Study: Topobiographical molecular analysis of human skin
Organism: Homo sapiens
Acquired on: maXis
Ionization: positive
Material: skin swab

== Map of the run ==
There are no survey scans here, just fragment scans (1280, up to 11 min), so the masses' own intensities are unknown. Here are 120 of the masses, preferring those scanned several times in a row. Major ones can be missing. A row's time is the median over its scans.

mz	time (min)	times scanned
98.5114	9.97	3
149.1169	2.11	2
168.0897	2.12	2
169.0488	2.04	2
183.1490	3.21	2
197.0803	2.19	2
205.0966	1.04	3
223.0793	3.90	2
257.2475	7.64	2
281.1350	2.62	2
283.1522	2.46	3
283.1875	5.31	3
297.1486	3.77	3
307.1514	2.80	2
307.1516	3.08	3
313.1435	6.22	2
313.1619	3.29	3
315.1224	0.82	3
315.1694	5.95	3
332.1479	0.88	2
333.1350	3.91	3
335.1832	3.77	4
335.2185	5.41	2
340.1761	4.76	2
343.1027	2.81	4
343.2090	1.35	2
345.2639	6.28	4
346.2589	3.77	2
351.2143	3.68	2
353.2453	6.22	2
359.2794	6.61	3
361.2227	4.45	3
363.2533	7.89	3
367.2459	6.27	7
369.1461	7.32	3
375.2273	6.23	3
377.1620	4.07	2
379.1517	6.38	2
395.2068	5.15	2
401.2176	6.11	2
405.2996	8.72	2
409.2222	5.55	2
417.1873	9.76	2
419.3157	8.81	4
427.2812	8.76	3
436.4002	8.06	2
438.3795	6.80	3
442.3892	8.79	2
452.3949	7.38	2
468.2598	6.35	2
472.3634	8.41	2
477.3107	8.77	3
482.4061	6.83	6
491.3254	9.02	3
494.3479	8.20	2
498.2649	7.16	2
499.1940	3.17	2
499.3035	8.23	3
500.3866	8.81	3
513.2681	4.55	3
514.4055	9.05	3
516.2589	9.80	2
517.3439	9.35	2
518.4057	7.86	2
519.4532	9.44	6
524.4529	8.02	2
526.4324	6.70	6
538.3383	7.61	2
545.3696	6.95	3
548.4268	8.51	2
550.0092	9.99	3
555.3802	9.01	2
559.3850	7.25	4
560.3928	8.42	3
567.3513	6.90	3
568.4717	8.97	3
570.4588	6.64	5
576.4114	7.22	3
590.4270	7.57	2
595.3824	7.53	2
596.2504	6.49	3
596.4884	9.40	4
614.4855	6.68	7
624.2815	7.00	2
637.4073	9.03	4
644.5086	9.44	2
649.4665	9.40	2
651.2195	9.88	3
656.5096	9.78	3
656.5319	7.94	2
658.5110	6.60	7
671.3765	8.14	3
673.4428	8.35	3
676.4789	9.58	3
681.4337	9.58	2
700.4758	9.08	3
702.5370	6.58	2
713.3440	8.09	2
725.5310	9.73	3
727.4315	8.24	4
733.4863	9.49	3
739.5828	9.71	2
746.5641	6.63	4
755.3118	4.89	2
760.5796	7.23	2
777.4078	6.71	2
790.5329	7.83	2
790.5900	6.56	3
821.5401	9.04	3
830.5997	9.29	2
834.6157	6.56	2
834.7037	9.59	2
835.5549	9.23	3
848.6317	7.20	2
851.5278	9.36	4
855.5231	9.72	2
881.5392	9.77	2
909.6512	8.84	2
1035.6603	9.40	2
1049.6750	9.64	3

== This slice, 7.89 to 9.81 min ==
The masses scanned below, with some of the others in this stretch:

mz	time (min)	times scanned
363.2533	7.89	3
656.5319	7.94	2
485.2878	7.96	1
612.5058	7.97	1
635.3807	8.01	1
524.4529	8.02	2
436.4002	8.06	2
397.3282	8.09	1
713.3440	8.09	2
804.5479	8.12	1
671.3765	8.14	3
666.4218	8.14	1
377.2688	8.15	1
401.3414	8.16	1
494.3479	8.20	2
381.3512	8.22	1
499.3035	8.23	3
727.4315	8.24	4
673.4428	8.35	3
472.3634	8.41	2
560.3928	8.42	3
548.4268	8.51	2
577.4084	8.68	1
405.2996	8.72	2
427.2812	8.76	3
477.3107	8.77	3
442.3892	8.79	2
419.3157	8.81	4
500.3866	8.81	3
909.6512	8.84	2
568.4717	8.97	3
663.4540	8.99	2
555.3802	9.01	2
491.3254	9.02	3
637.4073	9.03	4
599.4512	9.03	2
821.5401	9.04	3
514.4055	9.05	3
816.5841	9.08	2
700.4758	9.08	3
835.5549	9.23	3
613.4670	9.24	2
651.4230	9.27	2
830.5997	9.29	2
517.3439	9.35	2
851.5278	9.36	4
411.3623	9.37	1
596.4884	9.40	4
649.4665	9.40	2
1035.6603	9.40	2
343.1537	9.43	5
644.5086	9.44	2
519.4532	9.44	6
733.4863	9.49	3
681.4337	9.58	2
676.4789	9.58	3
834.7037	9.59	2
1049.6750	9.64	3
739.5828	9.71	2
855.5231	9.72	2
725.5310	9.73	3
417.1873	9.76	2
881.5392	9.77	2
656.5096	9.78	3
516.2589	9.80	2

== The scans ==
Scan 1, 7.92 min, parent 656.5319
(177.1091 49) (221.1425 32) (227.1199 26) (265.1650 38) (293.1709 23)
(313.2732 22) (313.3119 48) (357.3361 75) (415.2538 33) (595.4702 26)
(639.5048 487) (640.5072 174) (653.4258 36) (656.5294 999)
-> C34H74NO10+; most likely C34H70O10 as [M+NH4]+. No structure assigned.
Peaks: 265.1650 C12H25O6+; 293.1709 C17H25O4+; 313.2732 C19H37O3+; 313.3119 C20H41O2+; 357.3361 C22H45O3+; 415.2538 C18H39O10+; 595.4702 C32H67O9+ (C2H7NO lost); 639.5048 C34H71O10+ (NH3 lost); 656.5294 C34H74NO10+ precursor
Possible structures for C34H70O10 [M+NH4]+ (probability): CCCCCCCCCCCCCCCCOCCOCCOCCOCCOCCOCCOCCOCCOCCO, p=0.51; other, p=0.49

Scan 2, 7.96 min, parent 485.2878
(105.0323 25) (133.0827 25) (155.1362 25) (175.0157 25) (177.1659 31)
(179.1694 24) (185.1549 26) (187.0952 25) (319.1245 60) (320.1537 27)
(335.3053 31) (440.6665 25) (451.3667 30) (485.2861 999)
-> Ion formula C27H42NaO6+; adduct and structure open. Another ion of the same compound would help confirm this.

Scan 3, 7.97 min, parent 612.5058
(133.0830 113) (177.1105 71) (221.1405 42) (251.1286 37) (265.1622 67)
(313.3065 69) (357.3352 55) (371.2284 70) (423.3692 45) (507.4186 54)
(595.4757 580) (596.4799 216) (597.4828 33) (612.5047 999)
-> Best ion formula, uncertain: C32H70NO9+. Another ion of the same compound would help confirm this.
Peaks: 265.1622 C12H25O6+; 313.3065 C20H41O2+; 371.2284 C16H35O9+; 507.4186 C28H59O7+ (C4H11NO2 lost); 595.4757 C32H67O9+ (NH3 lost); 612.5047 C32H70NO9+ precursor

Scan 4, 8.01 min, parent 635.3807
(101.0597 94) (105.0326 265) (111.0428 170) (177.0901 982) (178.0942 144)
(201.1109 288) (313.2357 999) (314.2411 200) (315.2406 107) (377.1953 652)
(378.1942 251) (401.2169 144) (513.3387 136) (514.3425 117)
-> Best ion formula, uncertain: C35H55O10+.
Peaks: 101.0597 C5H9O2+; 105.0326 C7H5O+; 111.0428 C6H7O2+; 177.0901 C11H13O2+; 201.1109 C10H17O4+; 313.2357 C18H33O4+; 377.1953 C21H29O6+; 401.2169 C20H33O8+; 513.3387 C28H49O8+ (C7H6O2 lost)

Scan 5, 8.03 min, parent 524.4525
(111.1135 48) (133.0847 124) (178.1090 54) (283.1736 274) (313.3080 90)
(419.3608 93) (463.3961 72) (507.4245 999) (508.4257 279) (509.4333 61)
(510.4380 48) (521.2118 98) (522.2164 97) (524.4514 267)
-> C28H62NO7+; most likely C28H58O7 as [M+NH4]+. No structure assigned. Likely class: Organooxygen compounds. This scan alone may not settle the call.
Peaks: 283.1736 C12H27O7+; 463.3961 C26H55O6+ (C2H7NO lost); 507.4245 C28H59O7+ (NH3 lost); 524.4514 C28H62NO7+ precursor
Possible structures for C28H58O7 [M+NH4]+ (probability): CCCCCCCCCCCCCCCCOCCOCCOCCOCCOCCOCCO, p=0.47; other, p=0.53

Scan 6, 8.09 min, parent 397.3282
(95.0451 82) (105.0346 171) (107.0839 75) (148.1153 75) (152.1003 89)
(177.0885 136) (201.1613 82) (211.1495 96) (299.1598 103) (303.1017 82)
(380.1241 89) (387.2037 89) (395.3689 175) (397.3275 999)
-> Best ion formula, uncertain: C24H45O4+. This scan alone may not settle the call.

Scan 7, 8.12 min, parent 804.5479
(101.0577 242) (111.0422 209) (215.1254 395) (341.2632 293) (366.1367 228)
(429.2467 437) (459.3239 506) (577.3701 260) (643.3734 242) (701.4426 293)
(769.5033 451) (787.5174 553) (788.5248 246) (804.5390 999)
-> Best ion formula, uncertain: C42H78NO13+.
Peaks: 101.0577 C5H9O2+; 111.0422 C6H7O2+; 215.1254 C11H19O4+; 341.2632 C20H37O4+; 366.1367 C14H24NO10+; 429.2467 C22H37O8+; 459.3239 C25H47O7+; 701.4426 C37H65O12+ (C5H13NO lost); 769.5033 C42H73O12+ (H2O + NH3 lost); 787.5174 C42H75O13+ (NH3 lost); 804.5390 C42H78NO13+ precursor

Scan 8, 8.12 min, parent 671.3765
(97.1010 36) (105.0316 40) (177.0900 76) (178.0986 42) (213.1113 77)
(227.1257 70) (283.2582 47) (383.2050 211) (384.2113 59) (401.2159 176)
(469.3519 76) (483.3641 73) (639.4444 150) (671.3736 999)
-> C36H56NaO10+; most likely C36H56O10 as [M+Na]+. No structure assigned. Another ion of the same compound would help confirm this.
Peaks: 97.1010 C7H13+; 177.0900 C11H13O2+; 213.1113 C11H17O4+; 283.2582 C18H35O2+; 671.3736 C36H56NaO10+ precursor

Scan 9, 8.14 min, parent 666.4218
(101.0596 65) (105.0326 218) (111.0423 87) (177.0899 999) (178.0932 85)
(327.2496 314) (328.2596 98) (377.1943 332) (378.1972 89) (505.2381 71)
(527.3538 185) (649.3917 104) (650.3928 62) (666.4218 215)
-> Appears at about the same time as scan 8, and the two masses fit one molecule, C36H56O10, as [M+Na]+ there and [M+NH4]+ here. So this ion is probably C36H60NO10+.
Peaks: 101.0596 C5H9O2+; 105.0326 C7H5O+; 111.0423 C6H7O2+; 177.0899 C11H13O2+; 327.2496 C19H35O4+; 328.2596 C22H34NO+; 377.1943 C21H29O6+; 527.3538 C29H51O8+ (C7H9NO2 lost); 649.3917 C36H57O10+ (NH3 lost); 650.3928 C35H56NO10+ (CH4 lost); 666.4218 C36H60NO10+ precursor

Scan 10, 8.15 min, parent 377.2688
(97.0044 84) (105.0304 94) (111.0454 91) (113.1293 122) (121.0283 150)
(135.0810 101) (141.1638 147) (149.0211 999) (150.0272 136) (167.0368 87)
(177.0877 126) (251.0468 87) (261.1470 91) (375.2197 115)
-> C23H37O4+; most likely C23H36O4 as [M+H]+. No structure assigned. Likely class: Benzene and substituted derivatives.
Peaks: 121.0283 C7H5O2+; 135.0810 C9H11O+; 141.1638 C10H21+; 149.0211 C8H5O3+; 261.1470 C16H21O3+ (C7H16O lost)
Possible structures for C23H36O4 [M+H]+ (probability): 2-O-decyl 1-O-pentyl benzene-1,2-dicarboxylate, CCCCCCCCCCOC(=O)c1ccccc1C(=O)OCCCCC, p=0.27; 2-pentadecoxycarbonylbenzoic acid, CCCCCCCCCCCCCCCOC(=O)c1ccccc1C(=O)O, p=0.10; 1-O-hexyl 2-O-nonyl benzene-1,2-dicarboxylate, CCCCCCCCCOC(=O)c1ccccc1C(=O)OCCCCCC, p=0.09; CCCCCCCOC(=O)c1ccccc1C(=O)OCC(C)CC(C)(C)C, p=0.06; 1-O-heptyl 2-O-octyl benzene-1,2-dicarboxylate, CCCCCCCCOC(=O)c1ccccc1C(=O)OCCCCCCC (in silico), p=0.03; other, p=0.45

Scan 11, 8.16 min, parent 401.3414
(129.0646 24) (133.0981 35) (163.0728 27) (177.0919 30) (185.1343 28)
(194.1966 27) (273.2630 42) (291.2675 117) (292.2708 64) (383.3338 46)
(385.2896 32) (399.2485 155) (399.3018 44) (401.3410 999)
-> Best ion formula, uncertain: C27H45O2+.

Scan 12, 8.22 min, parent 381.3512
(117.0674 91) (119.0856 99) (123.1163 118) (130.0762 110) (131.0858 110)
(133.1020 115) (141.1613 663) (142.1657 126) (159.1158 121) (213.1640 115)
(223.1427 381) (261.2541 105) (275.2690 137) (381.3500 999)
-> Best ion formula, uncertain: C28H45+. This scan alone may not settle the call.
Peaks: 117.0674 C9H9+; 119.0856 C9H11+; 123.1163 C9H15+; 131.0858 C10H11+; 133.1020 C10H13+; 141.1613 C10H21+; 159.1158 C12H15+; 213.1640 C16H21+ (C12H24 lost); 261.2541 C19H33+ (C9H12 lost); 275.2690 C20H35+ (C8H10 lost); 381.3500 C28H45+ precursor

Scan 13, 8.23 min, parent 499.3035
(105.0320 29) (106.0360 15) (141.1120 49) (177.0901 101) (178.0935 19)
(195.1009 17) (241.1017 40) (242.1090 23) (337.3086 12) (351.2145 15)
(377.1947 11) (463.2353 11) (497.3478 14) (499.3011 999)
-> C28H44NaO6+; most likely C28H44O6 as [M+Na]+. No structure assigned. Another ion of the same compound would help confirm this.
Peaks: 177.0901 C11H13O2+; 195.1009 C11H15O3+; 499.3011 C28H44NaO6+ precursor

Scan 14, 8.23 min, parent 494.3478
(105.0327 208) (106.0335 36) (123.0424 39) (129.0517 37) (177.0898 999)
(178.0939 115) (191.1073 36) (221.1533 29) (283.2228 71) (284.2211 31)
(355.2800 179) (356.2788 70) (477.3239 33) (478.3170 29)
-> Appears at about the same time as scan 13, and together they fit one molecule, C28H44O6, as [M+Na]+ there and [M+NH4]+ here. That would make the ion C28H48NO6+.
Peaks: 105.0327 C7H5O+; 177.0898 C11H13O2+; 283.2228 C17H31O3+; 355.2800 C21H39O4+ (C7H9NO2 lost); 356.2788 C20H38NO4+ (C8H10O2 lost)

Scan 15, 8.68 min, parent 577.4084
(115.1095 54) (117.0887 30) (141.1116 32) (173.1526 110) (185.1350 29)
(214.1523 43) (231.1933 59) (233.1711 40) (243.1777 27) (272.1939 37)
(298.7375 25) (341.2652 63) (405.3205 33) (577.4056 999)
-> C32H58NaO7+; most likely C32H58O7 as [M+Na]+. No structure assigned. Another ion of the same compound would help confirm this.
Peaks: 115.1095 C7H15O+; 117.0887 C6H13O2+; 173.1526 C10H21O2+; 231.1933 C13H27O3+; 233.1711 C12H25O4+; 405.3205 C22H45O6+ (C10H13NaO lost); 577.4056 C32H58NaO7+ precursor

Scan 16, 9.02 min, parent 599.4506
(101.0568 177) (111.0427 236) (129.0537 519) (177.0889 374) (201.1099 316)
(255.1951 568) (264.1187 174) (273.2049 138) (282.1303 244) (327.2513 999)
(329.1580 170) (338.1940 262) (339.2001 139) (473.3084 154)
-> C34H63O8+; most likely C34H62O8 as [M+H]+. No structure assigned. Likely class: Fatty Acyls.
Peaks: 111.0427 C6H7O2+; 129.0537 C6H9O3+; 177.0889 C11H13O2+; 201.1099 C10H17O4+; 255.1951 C15H27O3+; 273.2049 C15H29O4+; 327.2513 C19H35O4+; 329.1580 C16H25O7+; 339.2001 C15H31O8+; 473.3084 C25H45O8+ (C9H18 lost)

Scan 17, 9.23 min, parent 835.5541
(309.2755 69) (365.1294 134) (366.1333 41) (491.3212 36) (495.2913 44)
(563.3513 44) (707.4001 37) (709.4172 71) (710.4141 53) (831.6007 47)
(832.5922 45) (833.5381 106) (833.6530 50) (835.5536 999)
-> C45H80NaO12+; most likely C45H80O12 as [M+Na]+. No structure assigned. Another ion of the same compound would help confirm this.
Peaks: 707.4001 C36H60NaO12+ (C9H20 lost); 709.4172 C36H62NaO12+ (C9H18 lost); 835.5536 C45H80NaO12+ precursor

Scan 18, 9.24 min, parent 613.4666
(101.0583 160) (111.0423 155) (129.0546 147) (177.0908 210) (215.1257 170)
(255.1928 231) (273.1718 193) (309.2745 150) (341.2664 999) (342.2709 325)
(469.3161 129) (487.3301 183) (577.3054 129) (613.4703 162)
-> Best ion formula, uncertain: C35H65O8+. Another ion of the same compound would help confirm this.
Peaks: 101.0583 C5H9O2+; 111.0423 C6H7O2+; 129.0546 C6H9O3+; 177.0908 C11H13O2+; 215.1257 C11H19O4+; 255.1928 C15H27O3+; 309.2745 C20H37O2+; 341.2664 C20H37O4+; 469.3161 C26H45O7+ (C9H20O lost); 613.4703 C35H65O8+ precursor

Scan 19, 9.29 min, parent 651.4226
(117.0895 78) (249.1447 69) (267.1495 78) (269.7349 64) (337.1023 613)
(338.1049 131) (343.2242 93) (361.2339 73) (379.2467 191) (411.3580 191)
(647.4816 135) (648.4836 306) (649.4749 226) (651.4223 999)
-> Best ion formula, uncertain: C35H64KO8+. Another ion of the same compound would help confirm this.
Peaks: 117.0895 C6H13O2+; 249.1447 C15H21O3+; 267.1495 C17H24K+; 379.2467 C22H35O5+; 651.4223 C35H64KO8+ precursor

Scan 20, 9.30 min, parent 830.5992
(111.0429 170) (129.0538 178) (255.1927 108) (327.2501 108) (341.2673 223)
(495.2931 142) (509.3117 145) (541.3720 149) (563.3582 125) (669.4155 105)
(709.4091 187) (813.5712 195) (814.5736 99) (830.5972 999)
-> Appears at about the same time as scan 17, and together they fit one molecule, C45H80O12, as [M+Na]+ there and [M+NH4]+ here. The ion is then C45H84NO12+.
Peaks: 111.0429 C6H7O2+; 129.0538 C6H9O3+; 255.1927 C15H27O3+; 327.2501 C19H35O4+; 341.2673 C20H37O4+; 541.3720 C30H53O8+; 813.5712 C45H81O12+ (NH3 lost); 830.5972 C45H84NO12+ precursor

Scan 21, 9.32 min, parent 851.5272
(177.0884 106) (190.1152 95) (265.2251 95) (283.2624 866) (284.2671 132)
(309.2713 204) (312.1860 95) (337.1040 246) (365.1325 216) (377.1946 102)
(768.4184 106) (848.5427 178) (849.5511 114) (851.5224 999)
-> Best ion formula, uncertain: C45H80KO12+. Another ion of the same compound would help confirm this.
Peaks: 177.0884 C11H13O2+; 265.2251 C16H34K+; 283.2624 C18H35O2+; 851.5224 C45H80KO12+ precursor

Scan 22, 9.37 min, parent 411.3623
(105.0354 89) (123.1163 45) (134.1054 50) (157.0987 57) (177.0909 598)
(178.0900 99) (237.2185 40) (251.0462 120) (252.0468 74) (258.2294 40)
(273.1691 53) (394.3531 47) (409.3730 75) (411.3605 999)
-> Best ion formula, uncertain: C29H47O+. May be an in-source fragment.

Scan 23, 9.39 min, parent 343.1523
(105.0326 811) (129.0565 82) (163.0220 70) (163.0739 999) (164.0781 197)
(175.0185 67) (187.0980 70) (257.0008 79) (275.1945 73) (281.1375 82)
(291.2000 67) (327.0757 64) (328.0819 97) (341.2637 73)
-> [M+H]+ of C20H22O5; a weak lead is Di(propylene glycol) dibenzoate, CC(COCC(C)OC(=O)c1ccccc1)OC(=O)c1ccccc1 or something close to it. This scan alone may not settle the call.
Peaks: 105.0326 C7H5O+; 163.0739 C10H11O2+ (C10H12O3 lost)
Possible structures for C20H22O5 [M+H]+ (probability): Di(propylene glycol) dibenzoate, CC(COCC(C)OC(=O)c1ccccc1)OC(=O)c1ccccc1, p=0.46; 3-(3-benzoyloxypropoxy)propyl benzoate, O=C(OCCCOCCCOC(=O)c1ccccc1)c1ccccc1, p=0.10; 2-(2-benzoyloxypropoxy)propyl benzoate, CC(COC(=O)c1ccccc1)OCC(C)OC(=O)c1ccccc1, p=0.08; other, p=0.36

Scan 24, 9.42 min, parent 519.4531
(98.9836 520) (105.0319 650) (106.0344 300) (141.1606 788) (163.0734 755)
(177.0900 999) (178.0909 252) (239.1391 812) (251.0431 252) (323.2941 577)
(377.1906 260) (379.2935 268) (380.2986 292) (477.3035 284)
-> Best ion formula, uncertain: C30H64O4P+. Much of the strong signal is not assigned to this ion.

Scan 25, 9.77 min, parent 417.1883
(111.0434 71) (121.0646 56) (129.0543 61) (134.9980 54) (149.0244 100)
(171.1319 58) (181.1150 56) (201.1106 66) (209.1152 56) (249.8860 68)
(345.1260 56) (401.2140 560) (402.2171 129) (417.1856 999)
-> Best ion formula, uncertain: C21H30NaO7+. Another ion of the same compound would help confirm this.

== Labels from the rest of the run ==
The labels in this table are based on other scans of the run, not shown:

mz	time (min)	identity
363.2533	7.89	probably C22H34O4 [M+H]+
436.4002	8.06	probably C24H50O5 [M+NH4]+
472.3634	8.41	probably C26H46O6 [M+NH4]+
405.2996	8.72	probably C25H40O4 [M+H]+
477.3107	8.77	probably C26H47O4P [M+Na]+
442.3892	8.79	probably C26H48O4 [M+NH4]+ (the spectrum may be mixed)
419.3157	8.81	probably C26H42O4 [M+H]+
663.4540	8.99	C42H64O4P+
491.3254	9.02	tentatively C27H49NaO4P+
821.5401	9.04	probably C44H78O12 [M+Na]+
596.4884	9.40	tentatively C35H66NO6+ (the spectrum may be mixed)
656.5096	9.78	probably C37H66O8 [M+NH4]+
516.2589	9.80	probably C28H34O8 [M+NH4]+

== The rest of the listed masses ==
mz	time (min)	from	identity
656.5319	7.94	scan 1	probably C34H70O10 [M+NH4]+
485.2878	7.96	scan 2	probably C27H42NaO6+
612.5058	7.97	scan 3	tentatively C32H70NO9+
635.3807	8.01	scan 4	tentatively C35H55O10+
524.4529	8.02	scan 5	probably C28H58O7 [M+NH4]+
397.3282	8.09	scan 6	tentatively C24H45O4+
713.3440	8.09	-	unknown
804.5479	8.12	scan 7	tentatively C42H78NO13+
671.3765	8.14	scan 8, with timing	probably [M+Na]+ of the molecule that gives 666.4218 (C36H56O10)
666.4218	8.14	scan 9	probably C36H56O10 [M+NH4]+
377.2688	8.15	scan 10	probably C23H36O4 [M+H]+
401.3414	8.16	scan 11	tentatively C27H45O2+
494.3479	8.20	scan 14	probably C28H44O6 [M+NH4]+
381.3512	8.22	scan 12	tentatively C28H45+
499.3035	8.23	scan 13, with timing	probably [M+Na]+ of the molecule that gives 494.3479 (C28H44O6)
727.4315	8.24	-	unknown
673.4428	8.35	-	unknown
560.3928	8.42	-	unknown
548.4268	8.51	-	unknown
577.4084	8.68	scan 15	probably C32H58O7 [M+Na]+
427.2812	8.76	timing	probably [M+Na]+ of the molecule that gives 405.2996 (C25H40O4)
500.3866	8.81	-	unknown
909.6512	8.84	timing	probably [2M+H]+ of the molecule that gives 477.3107 (C26H47O4P)
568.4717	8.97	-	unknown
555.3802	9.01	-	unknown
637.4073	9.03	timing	probably [M+K]+ of the molecule that gives 599.4512 (C34H62O8)
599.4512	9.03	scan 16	probably C34H62O8 [M+H]+
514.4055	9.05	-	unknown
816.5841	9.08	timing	probably [M+NH4]+ of the molecule that gives 821.5401 (C44H78O12)
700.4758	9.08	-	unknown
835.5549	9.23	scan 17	probably C45H80O12 [M+Na]+
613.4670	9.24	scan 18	tentatively C35H65O8+
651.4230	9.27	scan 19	tentatively C35H64KO8+
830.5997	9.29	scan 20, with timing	probably [M+NH4]+ of the molecule that gives 835.5549 (C45H80O12)
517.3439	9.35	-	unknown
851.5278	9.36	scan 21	tentatively C45H80KO12+
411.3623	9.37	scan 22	tentatively C29H47O+
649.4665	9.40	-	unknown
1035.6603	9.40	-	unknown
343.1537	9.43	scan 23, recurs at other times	tentatively Di(propylene glycol) dibenzoate or an isomer, C20H22O5 [M+H]+, usually a lab contaminant (perhaps background, or a peak's tail)
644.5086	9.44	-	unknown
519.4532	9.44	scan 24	tentatively C30H64O4P+ (the spectrum may be mixed)
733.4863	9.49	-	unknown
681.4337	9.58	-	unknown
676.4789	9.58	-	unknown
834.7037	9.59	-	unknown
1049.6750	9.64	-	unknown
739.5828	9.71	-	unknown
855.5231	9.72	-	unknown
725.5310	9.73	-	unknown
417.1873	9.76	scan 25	tentatively C21H30NaO7+
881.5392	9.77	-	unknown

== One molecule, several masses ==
- At 8.14 min, 2 masses probably come from one molecule, C36H56O10: 666.4218 [M+NH4]+ and 671.3765 [M+Na]+.
- At 8.20 min, 2 masses probably come from one molecule, C28H44O6: 494.3479 [M+NH4]+ and 499.3035 [M+Na]+.
- At 8.72 min, 2 masses probably come from one molecule, C25H40O4: 405.2996 [M+H]+ and 427.2812 [M+Na]+.
- At 8.77 min, 2 masses probably come from one molecule, C26H47O4P: 477.3107 [M+Na]+ and 909.6512 [2M+H]+.
- At 9.03 min, 2 masses probably come from one molecule, C34H62O8: 599.4512 [M+H]+ and 637.4073 [M+K]+.
- At 9.04 min, 2 masses probably come from one molecule, C44H78O12: 821.5401 [M+Na]+ and 816.5841 [M+NH4]+.
- At 9.23 min, 2 masses probably come from one molecule, C45H80O12: 835.5549 [M+Na]+ and 830.5997 [M+NH4]+.